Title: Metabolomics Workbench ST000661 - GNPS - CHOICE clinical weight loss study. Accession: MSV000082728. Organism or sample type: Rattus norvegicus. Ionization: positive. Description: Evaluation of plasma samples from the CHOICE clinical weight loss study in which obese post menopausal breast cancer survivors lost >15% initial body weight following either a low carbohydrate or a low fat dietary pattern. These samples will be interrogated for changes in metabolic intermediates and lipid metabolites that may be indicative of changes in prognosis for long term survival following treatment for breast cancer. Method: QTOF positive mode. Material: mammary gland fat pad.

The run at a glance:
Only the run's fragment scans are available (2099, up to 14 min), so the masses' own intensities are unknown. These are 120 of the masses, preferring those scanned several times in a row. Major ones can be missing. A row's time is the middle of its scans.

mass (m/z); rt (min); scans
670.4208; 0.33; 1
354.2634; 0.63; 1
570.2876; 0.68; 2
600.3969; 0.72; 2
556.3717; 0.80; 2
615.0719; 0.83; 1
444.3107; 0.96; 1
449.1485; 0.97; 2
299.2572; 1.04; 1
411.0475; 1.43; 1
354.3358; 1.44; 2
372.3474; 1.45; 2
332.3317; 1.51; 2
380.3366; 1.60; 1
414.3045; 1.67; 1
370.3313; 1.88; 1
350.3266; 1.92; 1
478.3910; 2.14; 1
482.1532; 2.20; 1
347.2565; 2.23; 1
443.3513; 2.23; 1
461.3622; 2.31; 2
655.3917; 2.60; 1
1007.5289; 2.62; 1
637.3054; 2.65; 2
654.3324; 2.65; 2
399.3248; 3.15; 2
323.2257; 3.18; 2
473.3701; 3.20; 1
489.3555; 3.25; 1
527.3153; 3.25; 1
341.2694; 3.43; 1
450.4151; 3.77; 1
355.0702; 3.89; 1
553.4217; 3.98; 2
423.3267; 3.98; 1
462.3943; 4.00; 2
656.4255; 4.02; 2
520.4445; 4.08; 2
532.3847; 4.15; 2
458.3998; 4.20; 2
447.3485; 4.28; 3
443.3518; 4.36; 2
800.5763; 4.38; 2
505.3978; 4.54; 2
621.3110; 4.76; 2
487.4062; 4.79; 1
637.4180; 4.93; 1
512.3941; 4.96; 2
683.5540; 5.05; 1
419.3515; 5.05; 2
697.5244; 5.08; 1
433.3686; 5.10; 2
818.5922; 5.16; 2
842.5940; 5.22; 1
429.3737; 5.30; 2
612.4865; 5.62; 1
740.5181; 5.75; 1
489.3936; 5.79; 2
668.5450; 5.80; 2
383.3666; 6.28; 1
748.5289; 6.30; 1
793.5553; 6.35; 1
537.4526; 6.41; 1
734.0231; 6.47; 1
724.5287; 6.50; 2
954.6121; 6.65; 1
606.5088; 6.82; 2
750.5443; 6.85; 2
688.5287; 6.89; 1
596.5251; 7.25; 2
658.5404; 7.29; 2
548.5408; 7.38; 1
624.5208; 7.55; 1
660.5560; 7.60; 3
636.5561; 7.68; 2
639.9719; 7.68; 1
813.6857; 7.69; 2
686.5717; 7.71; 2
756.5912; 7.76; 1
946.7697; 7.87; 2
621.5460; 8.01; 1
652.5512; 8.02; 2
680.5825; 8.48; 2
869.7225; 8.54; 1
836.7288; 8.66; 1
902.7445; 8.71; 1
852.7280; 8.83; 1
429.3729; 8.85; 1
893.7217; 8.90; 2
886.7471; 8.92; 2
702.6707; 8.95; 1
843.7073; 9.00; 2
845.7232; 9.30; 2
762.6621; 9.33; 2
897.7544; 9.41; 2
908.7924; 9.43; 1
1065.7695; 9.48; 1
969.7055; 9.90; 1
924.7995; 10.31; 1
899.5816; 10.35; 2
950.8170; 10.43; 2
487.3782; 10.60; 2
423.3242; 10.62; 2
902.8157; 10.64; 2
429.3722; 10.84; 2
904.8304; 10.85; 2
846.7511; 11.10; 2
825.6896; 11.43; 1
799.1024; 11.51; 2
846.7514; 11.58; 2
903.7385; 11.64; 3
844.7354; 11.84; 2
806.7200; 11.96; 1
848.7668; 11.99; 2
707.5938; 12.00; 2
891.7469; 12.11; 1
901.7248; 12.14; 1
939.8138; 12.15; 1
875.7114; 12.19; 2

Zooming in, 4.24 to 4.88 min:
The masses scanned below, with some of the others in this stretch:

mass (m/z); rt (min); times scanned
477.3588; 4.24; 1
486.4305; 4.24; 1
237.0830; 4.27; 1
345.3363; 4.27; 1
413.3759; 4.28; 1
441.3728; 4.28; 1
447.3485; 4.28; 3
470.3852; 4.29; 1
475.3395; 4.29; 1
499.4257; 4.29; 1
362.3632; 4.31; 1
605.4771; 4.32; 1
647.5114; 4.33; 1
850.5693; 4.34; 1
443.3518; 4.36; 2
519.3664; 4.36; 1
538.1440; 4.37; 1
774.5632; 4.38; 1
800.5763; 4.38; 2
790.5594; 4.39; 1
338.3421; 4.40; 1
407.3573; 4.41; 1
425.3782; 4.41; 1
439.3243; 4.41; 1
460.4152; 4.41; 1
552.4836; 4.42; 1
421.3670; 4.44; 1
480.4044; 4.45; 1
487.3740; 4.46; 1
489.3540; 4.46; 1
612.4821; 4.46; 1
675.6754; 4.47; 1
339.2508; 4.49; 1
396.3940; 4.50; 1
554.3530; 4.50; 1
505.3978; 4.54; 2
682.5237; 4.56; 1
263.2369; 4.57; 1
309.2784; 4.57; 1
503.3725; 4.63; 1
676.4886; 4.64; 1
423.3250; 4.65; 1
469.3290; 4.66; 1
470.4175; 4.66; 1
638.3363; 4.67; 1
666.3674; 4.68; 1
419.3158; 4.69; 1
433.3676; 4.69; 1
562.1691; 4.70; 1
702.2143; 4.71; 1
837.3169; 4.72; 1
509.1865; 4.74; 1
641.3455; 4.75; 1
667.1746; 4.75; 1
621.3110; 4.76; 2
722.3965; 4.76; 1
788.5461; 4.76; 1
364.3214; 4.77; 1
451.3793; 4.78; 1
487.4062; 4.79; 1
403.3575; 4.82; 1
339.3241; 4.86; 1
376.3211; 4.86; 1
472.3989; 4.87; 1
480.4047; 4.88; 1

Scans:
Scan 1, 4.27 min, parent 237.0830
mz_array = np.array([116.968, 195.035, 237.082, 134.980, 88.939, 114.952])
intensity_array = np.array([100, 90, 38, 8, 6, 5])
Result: Likely inorganic or metal-containing ion. Confidence 0.93.

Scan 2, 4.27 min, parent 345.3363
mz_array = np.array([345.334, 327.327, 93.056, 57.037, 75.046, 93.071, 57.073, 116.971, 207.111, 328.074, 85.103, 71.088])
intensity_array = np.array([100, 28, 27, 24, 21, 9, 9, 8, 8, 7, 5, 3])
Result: Mass differences fit H2O to 327.327. Composition C21H45O3+; not identified further. This ion alone may not settle the call.

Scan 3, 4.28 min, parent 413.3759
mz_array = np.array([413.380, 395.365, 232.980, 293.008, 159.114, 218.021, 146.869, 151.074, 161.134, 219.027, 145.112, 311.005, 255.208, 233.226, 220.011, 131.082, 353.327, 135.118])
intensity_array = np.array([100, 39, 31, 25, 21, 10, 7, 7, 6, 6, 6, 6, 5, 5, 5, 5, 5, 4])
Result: Mass differences fit H2O to 395.365. Small ions: 161.134 C12H17+, 135.118 C10H15+. Formula: undetermined. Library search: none.

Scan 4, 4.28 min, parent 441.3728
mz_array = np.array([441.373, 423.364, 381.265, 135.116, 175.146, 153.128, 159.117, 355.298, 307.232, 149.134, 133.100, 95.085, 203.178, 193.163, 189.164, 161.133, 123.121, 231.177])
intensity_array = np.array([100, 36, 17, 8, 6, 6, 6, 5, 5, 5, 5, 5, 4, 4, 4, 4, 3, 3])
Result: Composition C30H49O2+; not identified further. Confidence 1.00.

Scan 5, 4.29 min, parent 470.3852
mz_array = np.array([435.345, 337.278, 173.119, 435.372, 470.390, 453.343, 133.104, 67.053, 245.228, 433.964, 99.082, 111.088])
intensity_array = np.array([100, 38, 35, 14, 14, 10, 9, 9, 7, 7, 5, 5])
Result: Fragment formulas: 435.345 C27H47O4+, 245.228 C18H29+, 67.053 C5H7+. Composition C27H52NO5+; not identified further. Confidence 1.00. Likely class: Glycerolipids.

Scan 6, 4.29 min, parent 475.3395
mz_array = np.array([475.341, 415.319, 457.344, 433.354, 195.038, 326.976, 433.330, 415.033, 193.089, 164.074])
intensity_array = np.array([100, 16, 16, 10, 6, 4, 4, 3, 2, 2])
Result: Mass differences fit C2H2O to 433.330, C2H4O2 to 415.319. Composition C27H48NaO5+; not identified further. This ion alone may not settle the call.

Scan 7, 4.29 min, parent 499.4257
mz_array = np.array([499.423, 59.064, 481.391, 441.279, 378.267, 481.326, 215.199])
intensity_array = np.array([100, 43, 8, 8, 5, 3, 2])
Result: Composition C32H55N2O2+; not identified further. This ion alone may not settle the call.

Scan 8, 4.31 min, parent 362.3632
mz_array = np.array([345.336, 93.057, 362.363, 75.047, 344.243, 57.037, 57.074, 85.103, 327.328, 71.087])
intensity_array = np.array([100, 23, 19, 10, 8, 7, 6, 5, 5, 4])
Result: Mass differences fit NH3 to 345.336. Assigned ions: 345.336 C21H45O3+, 327.328 C21H43O2+. Tentatively the lipid MG O-18:0 (C21H44O3, [M+NH4]+). Confidence 0.51.

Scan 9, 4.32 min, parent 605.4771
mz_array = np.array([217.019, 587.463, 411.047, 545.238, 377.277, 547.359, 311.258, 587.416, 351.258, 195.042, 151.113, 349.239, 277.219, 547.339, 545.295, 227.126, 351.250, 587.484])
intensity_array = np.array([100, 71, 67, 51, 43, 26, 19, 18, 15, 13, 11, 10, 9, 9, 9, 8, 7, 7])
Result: Tentative composition C37H65O6+.

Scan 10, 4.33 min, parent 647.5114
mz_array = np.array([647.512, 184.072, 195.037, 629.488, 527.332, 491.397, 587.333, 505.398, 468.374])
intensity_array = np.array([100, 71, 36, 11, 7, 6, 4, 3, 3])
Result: [M+H]+ of SM 30:1;O2, C35H71N2O6P (rule-based lipid annotation). Only the total of carbons and double bonds is known.

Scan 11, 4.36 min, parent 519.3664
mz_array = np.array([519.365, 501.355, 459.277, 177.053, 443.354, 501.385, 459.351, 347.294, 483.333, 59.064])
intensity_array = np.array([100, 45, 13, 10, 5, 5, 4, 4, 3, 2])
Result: Mass differences fit H2O to 501.355. Fragments: 501.355 C29H50NaO5+, 443.354 C29H47O3+, 177.053 C8H10NaO3+. Tentative composition C29H52NaO6+. Confidence 0.76.
Structure candidates for C29H52O6 [M+Na]+, most likely first:
17% CCCCCCCCCCCCCCCCC(O)CC1CC(O)CC2(CC3OC(=O)CCC3O2)O1 (in silico)
83% not listed

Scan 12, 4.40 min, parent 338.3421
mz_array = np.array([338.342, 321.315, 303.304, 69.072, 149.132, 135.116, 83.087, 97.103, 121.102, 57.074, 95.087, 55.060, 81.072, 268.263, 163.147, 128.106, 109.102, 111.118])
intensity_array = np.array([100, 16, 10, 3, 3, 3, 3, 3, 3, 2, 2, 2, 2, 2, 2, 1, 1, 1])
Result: Mass differences fit NH3 to 321.315, H2O + NH3 to 303.304. Tentatively the lipid FA 22:1 amide (C22H43NO, [M+H]+). Confidence 0.50.

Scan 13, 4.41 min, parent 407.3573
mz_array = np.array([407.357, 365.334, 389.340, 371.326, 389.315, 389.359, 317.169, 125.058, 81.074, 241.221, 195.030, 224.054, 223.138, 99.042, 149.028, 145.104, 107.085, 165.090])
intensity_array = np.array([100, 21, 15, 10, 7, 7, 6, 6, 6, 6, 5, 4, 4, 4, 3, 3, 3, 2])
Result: Formula: undetermined. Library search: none.

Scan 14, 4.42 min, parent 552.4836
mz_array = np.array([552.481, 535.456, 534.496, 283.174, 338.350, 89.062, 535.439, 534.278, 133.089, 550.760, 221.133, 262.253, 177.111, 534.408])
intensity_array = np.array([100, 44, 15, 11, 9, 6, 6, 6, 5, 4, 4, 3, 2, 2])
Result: Mass differences fit NH3 to 535.456. Likely formula C30H62O7 ([M+NH4]+, ion C30H66NO7+). Confidence 0.87.
Structure candidates for C30H62O7 [M+NH4]+, most likely first:
49% CCCCCCCCCCCCCCCCCCOCCOCCOCCOCCOCCOCCO
51% not listed

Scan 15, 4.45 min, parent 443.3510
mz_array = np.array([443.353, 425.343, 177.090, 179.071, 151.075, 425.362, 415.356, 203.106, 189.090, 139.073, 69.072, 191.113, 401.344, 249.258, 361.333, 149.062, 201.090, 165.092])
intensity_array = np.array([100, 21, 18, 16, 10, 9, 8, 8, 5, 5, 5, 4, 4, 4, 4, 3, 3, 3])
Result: Composition C29H47O3+; not identified further. Confidence 0.98.
Structure candidates for C29H46O3 [M+H]+, most likely first:
21% CC(C)=CCCC(C)=CCCC(C)=CCCC(C)(O)CCc1c(C)c(O)c(C)c(C)c1O
4% CC(C)=CCCC(C)=CCCC(C)=CCCC(C)(O)CCc1c(C)c(C)c(C)c(O)c1O
4% CCCCCC=CCC=CCCCCCCCCOCCc1ccc2c(c1)OC(C)(C)O2
71% not listed

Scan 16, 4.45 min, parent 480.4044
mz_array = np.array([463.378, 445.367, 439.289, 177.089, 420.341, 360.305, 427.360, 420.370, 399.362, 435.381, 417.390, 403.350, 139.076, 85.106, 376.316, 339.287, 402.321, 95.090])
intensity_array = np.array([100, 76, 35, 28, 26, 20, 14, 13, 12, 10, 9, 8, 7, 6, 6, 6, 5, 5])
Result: Likely formula C29H50O4 ([M+NH4]+, ion C29H54NO4+). Confidence 0.91.
Structure candidates for C29H50O4 [M+NH4]+, most likely first:
16% CC1=C(CCC(C)(O)CCCC(C)CCCC(C)CCCC(C)C)C(=O)C2(C)OC2(C)C1=O
15% Alpha-Tocospiro A, CC(=O)C1(O)C(C)=C(C)C(=O)C12CCC(C)(CCCC(C)CCCC(C)CCCC(C)C)O2
10% CC1=C(C)C(=O)C2(CCC(C)(O)CCCC(C)CCCC(C)CCCC(C)C)OC2(C)C1=O
7% CC1=C2CCC(C)(CCCC(C)CCCC(C)CCCC(C)C)OC23OC3(C)C(C)(O)C1=O
5% CC(=O)C12OC(C)(CCCC(C)CCCC(C)CCCC(C)C)CCC1(O)C(=O)C(C)=C2C
47% not listed

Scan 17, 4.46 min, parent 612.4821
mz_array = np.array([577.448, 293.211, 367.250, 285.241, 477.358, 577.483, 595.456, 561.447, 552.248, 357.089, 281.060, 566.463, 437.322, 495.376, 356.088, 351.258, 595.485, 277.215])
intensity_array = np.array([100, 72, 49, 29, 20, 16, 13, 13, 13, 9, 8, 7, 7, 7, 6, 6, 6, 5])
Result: Mass differences fit NH3 to 595.456, H2O + NH3 to 577.448. Formula: undetermined. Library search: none.

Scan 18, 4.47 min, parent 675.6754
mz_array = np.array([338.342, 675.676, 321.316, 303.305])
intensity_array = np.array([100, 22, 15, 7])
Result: Appears at about the same time as scan 12, and together they fit one molecule, C22H43NO, as [M+H]+ there and [2M+H]+ here. So this ion is probably C44H87N2O2+.

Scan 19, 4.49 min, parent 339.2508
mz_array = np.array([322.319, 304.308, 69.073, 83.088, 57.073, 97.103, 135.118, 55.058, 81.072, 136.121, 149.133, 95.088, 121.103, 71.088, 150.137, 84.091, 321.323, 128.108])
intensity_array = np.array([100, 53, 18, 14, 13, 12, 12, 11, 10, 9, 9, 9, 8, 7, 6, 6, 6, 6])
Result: Small ions: 135.118 C10H15+, 128.108 C7H14NO+. Formula: undetermined. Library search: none.

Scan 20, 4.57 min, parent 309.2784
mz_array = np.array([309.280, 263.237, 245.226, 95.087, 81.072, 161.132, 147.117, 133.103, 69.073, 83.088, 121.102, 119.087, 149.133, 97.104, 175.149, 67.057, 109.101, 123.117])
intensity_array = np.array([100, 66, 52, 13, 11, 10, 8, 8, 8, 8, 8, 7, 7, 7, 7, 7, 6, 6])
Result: Composition C20H37O2+; not identified further. Confidence 1.00. Likely class: Fatty Acyls.

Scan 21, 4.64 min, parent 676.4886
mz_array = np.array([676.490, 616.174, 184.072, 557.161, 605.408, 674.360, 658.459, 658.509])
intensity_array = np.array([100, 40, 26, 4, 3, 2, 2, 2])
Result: PC 28:1, C36H70NO8P, [M+H]+; phosphatidylcholine by its class-specific fragments.

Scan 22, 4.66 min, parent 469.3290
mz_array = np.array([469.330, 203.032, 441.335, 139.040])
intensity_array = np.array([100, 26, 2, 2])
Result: Tentative composition C28H46NaO4+. Confidence 0.84. Likely class: Prenol lipids.

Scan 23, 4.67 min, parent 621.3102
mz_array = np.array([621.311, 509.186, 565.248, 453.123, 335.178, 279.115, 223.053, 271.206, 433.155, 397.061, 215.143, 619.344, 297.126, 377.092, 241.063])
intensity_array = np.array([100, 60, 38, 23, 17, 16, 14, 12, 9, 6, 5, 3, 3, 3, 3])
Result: Likely formula C33H50O7P2 ([M+H]+, ion C33H51O7P2+). Confidence 0.95. Likely class: Benzene and substituted derivatives.

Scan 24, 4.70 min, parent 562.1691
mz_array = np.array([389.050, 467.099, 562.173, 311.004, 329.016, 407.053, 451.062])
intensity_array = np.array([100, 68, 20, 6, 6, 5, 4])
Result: Tentative formulas, best first: C28H29NNaO10+ 0.16. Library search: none.

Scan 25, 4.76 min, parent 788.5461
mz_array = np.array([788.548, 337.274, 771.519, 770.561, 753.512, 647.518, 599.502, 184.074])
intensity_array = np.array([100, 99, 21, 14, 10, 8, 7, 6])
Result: Mass differences fit NH3 to 771.519, H2O + NH3 to 753.512. Likely formula C42H75O10P ([M+NH4]+, ion C42H79NO10P+). Confidence 0.83. Likely class: Glycerophospholipids. A better scan would help confirm this.

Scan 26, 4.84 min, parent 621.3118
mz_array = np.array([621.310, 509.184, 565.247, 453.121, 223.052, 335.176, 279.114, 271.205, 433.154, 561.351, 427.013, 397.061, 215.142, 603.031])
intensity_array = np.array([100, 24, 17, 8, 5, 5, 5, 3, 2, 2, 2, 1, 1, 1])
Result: Assigned product ions: 565.247 C29H43O7P2+, 509.184 C25H35O7P2+. Likely formula C33H50O7P2 ([M+H]+, ion C33H51O7P2+). Confidence 0.93. Likely class: Benzene and substituted derivatives.

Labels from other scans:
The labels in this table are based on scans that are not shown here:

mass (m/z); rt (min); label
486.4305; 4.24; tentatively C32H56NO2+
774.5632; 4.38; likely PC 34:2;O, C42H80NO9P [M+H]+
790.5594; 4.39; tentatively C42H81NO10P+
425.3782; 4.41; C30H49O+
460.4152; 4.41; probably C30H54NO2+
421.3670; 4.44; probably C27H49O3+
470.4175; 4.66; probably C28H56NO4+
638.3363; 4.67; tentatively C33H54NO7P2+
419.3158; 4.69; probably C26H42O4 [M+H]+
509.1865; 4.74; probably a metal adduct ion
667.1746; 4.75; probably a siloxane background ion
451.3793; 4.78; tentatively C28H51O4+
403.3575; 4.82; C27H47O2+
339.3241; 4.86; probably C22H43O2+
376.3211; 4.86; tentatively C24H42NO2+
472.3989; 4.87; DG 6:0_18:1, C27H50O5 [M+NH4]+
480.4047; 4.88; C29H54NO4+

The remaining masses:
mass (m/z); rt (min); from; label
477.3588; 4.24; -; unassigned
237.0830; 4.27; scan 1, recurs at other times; probably an inorganic or metal-containing ion (perhaps background, or a peak's tail)
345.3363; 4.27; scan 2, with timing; probably [M+H]+ of the molecule that gives 362.3632 (tentatively MG O-18:0)
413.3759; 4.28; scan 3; unassigned
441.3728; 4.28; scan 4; C30H49O2+
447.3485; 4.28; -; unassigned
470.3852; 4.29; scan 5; C27H52NO5+
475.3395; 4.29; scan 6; probably C27H48NaO5+
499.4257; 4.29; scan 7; probably C32H55N2O2+
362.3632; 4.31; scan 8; tentatively MG O-18:0, C21H44O3 [M+NH4]+
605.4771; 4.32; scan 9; tentatively C37H65O6+
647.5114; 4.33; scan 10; SM 30:1;O2, C35H71N2O6P [M+H]+
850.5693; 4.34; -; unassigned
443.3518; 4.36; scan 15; C29H47O3+
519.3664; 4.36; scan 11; tentatively C29H52NaO6+
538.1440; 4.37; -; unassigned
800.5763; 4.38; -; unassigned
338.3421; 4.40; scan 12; tentatively FA 22:1 amide, C22H43NO [M+H]+, usually a lab contaminant
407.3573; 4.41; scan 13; unassigned
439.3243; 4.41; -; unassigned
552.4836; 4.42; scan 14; probably C30H62O7 [M+NH4]+
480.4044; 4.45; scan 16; probably C29H50O4 [M+NH4]+
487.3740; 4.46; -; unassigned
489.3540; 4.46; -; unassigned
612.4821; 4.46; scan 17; unassigned
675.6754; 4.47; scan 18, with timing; probably [2M+H]+ of the molecule that gives 338.3421 (tentatively FA 22:1 amide), usually a lab contaminant
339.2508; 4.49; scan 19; unassigned
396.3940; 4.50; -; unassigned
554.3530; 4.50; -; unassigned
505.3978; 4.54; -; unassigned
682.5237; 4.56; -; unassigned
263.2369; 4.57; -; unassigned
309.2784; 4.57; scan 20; C20H37O2+
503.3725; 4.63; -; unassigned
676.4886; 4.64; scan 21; PC 28:1, C36H70NO8P [M+H]+
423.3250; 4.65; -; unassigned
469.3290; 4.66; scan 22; tentatively C28H46NaO4+
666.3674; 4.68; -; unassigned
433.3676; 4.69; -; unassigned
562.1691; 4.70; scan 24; unassigned
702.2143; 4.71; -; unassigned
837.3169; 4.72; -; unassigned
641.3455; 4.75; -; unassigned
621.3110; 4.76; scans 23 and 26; probably C33H50O7P2 [M+H]+
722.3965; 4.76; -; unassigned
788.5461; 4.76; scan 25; probably C42H75O10P [M+NH4]+
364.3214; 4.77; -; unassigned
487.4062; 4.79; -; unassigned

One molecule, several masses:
- At 4.31 min, 2 masses probably come from one molecule, tentatively MG O-18:0 (C21H44O3): 362.3632 [M+NH4]+ and 345.3363 [M+H]+.
- At 4.40 min, 2 masses probably come from one molecule, tentatively FA 22:1 amide (C22H43NO), usually a lab contaminant: 338.3421 [M+H]+ and 675.6754 [2M+H]+.